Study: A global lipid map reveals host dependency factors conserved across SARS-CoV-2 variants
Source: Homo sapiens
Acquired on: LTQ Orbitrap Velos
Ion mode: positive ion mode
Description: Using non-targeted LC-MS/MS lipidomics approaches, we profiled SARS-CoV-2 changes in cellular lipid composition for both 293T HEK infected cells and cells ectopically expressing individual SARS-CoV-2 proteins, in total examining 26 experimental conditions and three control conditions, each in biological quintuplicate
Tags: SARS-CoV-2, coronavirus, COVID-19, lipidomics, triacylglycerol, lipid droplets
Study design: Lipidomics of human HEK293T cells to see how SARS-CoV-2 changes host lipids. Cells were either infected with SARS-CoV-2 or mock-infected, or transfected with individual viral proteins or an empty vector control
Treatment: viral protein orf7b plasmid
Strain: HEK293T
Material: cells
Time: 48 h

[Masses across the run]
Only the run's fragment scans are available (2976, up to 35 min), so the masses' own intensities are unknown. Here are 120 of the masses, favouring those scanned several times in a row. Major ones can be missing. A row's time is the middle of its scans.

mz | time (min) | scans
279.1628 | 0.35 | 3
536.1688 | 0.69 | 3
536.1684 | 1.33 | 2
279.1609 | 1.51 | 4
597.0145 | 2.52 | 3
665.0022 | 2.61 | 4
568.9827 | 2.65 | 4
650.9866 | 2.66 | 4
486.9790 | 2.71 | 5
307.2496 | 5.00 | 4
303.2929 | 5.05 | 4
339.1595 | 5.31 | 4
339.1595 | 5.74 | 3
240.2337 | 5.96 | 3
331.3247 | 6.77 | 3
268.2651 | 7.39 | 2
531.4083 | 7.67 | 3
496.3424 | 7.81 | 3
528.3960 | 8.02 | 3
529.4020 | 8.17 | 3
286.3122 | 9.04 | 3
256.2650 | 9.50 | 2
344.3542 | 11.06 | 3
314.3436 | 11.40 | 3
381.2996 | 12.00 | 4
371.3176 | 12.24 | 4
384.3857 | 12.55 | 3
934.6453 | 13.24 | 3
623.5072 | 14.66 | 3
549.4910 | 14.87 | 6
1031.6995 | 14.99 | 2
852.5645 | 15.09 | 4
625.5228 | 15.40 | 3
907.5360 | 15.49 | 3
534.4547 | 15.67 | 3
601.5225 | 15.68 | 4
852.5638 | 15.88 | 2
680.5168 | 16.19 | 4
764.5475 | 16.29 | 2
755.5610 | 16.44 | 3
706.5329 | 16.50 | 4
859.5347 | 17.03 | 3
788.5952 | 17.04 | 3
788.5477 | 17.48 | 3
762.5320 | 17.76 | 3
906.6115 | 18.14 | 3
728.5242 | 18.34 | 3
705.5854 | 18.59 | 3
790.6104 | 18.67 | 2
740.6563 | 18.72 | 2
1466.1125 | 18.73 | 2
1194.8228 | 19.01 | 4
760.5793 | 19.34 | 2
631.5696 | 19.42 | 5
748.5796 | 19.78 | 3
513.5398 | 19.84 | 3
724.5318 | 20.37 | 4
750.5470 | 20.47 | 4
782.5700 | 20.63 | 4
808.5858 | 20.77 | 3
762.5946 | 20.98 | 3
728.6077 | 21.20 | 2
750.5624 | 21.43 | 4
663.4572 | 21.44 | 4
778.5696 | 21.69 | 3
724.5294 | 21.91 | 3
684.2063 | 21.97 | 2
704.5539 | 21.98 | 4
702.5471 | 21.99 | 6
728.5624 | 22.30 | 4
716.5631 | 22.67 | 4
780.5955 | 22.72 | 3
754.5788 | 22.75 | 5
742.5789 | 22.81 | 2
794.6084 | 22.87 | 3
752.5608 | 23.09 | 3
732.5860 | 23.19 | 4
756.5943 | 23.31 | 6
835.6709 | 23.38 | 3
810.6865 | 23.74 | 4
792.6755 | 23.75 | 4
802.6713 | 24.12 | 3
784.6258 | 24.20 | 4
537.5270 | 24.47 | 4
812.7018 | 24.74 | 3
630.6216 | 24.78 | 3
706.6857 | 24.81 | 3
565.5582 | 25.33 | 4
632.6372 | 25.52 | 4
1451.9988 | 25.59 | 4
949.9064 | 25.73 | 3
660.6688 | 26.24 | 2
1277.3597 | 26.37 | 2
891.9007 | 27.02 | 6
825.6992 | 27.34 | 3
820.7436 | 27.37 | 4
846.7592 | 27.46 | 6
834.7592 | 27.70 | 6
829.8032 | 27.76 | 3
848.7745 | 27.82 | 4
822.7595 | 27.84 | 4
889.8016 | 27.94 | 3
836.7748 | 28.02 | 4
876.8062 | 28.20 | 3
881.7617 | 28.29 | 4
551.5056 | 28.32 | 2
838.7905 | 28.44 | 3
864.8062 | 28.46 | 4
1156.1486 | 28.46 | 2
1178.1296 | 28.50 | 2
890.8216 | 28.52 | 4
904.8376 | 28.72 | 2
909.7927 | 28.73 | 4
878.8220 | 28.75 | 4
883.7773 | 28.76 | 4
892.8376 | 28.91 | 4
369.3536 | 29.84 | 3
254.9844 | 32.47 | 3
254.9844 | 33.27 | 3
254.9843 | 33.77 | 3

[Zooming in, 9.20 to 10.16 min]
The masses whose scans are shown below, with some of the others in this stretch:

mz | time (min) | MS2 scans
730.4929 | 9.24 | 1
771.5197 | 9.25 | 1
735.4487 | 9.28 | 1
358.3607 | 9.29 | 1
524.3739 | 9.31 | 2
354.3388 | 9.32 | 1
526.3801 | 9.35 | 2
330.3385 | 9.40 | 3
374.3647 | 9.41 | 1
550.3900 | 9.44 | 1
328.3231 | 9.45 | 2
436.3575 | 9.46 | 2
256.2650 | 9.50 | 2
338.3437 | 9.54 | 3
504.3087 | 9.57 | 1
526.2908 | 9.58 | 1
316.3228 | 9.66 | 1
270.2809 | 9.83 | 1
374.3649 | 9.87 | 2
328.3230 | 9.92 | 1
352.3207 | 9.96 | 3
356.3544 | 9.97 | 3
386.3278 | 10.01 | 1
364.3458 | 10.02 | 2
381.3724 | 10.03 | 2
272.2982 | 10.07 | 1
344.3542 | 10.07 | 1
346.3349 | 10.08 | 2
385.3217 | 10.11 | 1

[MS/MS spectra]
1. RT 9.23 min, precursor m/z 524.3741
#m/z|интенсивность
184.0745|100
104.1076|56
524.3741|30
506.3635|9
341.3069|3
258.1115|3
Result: LPC 18:0, C26H54NO7P, [M+H]+; lysophosphatidylcholine by its class-specific fragments.
Fragment ions:
m/z 104.1076 C5H14NO+
m/z 184.0745 C5H15NO4P+
m/z 506.3635 C26H53NO6P+ loss of H2O
m/z 524.3741 C26H55NO7P+ precursor

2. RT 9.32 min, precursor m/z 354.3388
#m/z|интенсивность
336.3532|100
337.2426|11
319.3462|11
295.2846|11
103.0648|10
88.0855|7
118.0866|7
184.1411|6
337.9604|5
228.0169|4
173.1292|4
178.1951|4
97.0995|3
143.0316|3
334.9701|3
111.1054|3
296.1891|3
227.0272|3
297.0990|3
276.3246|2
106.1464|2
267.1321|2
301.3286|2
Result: Tentative composition C22H44NO2+. A better scan would help confirm this. Some main peaks are unassigned, so the spectrum may be mixed.

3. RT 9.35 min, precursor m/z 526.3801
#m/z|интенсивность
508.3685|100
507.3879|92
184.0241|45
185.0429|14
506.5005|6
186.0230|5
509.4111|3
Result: Tentative composition C26H55NO7P+. What was isolated is the M+2 isotope of that ion.

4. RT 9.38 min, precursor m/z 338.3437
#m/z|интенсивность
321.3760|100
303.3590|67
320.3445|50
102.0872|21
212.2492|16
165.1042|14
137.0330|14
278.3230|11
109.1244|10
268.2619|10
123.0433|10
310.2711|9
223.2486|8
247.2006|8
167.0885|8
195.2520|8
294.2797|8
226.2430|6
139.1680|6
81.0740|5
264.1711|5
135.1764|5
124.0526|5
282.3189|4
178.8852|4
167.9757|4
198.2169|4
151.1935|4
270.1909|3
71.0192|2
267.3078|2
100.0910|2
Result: Tentative composition C22H44NO+. A better scan would help confirm this. Some main peaks are unassigned, so the spectrum may be mixed.

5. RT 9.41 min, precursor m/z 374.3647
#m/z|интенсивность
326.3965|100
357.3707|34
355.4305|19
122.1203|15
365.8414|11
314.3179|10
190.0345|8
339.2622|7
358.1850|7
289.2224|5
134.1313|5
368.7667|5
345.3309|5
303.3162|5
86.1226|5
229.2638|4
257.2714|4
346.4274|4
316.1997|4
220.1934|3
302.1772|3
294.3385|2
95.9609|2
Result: Tentative composition C22H48NO3+. A better scan would help confirm this. Some main peaks are unassigned, so the spectrum may be mixed.

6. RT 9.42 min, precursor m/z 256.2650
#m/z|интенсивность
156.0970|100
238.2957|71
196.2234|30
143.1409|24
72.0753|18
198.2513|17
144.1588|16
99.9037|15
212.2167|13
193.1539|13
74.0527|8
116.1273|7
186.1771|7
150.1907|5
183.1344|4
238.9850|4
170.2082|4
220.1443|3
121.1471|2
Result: Tentative composition C16H34NO+. Some main peaks are unassigned, so the spectrum may be mixed.

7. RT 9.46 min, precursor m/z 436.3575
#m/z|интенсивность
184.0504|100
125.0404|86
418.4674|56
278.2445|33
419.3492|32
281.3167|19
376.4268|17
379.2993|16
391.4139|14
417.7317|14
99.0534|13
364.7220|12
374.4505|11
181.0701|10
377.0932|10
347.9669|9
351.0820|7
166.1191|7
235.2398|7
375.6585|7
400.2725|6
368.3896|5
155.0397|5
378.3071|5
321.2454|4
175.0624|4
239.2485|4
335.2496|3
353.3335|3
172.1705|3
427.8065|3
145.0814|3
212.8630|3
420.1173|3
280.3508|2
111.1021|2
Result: Tentative composition C23H51NO4P+. A better scan would help confirm this.

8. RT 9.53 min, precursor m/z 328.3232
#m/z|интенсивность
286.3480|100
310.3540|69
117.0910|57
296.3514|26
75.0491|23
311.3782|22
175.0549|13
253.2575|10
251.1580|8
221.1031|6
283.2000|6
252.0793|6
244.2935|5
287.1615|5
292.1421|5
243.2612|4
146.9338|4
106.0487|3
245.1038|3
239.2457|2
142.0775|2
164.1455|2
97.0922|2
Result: Tentative composition C20H42NO2+. Some main peaks are unassigned, so the spectrum may be mixed.

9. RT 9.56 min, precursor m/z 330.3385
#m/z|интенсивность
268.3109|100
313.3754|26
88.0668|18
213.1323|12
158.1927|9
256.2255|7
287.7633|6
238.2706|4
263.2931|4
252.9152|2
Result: Likely formula C20H40O2 ([M+NH4]+, ion C20H44NO2+).

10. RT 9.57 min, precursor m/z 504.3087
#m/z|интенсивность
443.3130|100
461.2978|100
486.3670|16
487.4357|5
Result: Tentative composition C23H48NNaO7P+. A better scan would help confirm this.

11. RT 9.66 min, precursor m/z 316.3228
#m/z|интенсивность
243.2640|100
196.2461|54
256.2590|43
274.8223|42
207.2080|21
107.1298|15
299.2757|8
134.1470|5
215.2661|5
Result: Tentative composition C19H42NO2+. Some main peaks are unassigned, so the spectrum may be mixed.

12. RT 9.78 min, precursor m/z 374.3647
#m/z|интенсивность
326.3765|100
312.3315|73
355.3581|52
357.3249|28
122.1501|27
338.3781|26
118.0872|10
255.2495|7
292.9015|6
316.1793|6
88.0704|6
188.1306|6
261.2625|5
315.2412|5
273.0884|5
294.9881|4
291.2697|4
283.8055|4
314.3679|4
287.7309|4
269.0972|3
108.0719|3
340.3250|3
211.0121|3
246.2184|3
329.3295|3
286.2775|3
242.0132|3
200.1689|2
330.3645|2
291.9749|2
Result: Tentative composition C22H48NO3+. Some main peaks are unassigned, so the spectrum may be mixed.

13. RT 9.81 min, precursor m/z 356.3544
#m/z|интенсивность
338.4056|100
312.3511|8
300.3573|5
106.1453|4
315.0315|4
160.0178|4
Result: The ion is C22H46NO2+. A better scan would help confirm this. Some main peaks are unassigned, so the spectrum may be mixed.

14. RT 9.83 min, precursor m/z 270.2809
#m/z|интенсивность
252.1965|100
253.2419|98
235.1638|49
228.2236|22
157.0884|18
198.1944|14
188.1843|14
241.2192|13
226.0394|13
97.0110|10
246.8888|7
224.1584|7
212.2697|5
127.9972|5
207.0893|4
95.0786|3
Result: Tentative composition C17H36NO+. A better scan would help confirm this. Some main peaks are unassigned, so the spectrum may be mixed.

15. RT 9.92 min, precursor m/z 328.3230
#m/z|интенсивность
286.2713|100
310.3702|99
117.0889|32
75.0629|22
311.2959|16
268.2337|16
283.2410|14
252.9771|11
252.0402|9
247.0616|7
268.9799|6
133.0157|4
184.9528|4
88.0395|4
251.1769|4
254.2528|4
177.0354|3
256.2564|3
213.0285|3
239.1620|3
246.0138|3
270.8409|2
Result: Tentative composition C20H42NO2+. Some main peaks are unassigned, so the spectrum may be mixed.

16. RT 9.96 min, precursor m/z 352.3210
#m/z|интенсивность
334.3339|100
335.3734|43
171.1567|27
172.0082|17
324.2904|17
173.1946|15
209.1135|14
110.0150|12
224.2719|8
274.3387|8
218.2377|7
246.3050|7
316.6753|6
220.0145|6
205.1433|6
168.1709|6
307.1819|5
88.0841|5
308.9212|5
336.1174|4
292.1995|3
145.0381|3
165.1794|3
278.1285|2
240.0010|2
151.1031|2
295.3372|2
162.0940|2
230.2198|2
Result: Tentative composition C20H43NNaO2+. Another ion of the same compound would help confirm this. Some main peaks are unassigned, so the spectrum may be mixed.

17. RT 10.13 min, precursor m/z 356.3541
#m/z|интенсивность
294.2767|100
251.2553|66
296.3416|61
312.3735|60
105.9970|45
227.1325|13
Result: The ion is C22H46NO2+.

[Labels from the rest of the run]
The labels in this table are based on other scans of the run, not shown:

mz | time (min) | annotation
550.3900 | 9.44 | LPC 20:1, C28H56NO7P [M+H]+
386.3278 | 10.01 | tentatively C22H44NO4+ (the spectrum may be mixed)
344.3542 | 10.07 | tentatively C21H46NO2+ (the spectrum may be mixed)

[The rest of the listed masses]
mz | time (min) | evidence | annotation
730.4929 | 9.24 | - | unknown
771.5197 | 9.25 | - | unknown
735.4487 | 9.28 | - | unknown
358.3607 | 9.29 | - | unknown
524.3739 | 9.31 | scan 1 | LPC 18:0, C26H54NO7P [M+H]+
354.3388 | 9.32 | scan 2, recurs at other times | tentatively C22H44NO2+ (the spectrum may be mixed) (perhaps background, or a peak's tail)
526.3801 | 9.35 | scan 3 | perhaps an isotope peak of C26H55NO7P+
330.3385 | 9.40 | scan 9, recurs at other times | probably C20H40O2 [M+NH4]+ (perhaps background, or a peak's tail)
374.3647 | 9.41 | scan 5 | tentatively C22H48NO3+ (the spectrum may be mixed)
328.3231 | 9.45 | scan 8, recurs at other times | tentatively C20H42NO2+ (the spectrum may be mixed) (perhaps background, or a peak's tail)
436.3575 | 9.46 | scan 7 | tentatively C23H51NO4P+
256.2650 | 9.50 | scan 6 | tentatively C16H34NO+ (the spectrum may be mixed)
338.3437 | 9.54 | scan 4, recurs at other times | tentatively C22H44NO+ (the spectrum may be mixed) (perhaps background, or a peak's tail)
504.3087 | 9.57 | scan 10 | tentatively C23H48NNaO7P+
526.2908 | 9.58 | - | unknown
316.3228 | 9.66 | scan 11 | tentatively C19H42NO2+ (the spectrum may be mixed)
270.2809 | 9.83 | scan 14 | tentatively C17H36NO+ (the spectrum may be mixed)
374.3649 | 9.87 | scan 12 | tentatively C22H48NO3+ (the spectrum may be mixed)
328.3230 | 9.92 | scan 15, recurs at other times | tentatively C20H42NO2+ (the spectrum may be mixed) (perhaps background, or a peak's tail)
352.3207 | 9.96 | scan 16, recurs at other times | tentatively C20H43NNaO2+ (the spectrum may be mixed) (perhaps background, or a peak's tail)
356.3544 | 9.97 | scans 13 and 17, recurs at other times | probably C22H46NO2+ (the spectrum may be mixed) (perhaps background, or a peak's tail)
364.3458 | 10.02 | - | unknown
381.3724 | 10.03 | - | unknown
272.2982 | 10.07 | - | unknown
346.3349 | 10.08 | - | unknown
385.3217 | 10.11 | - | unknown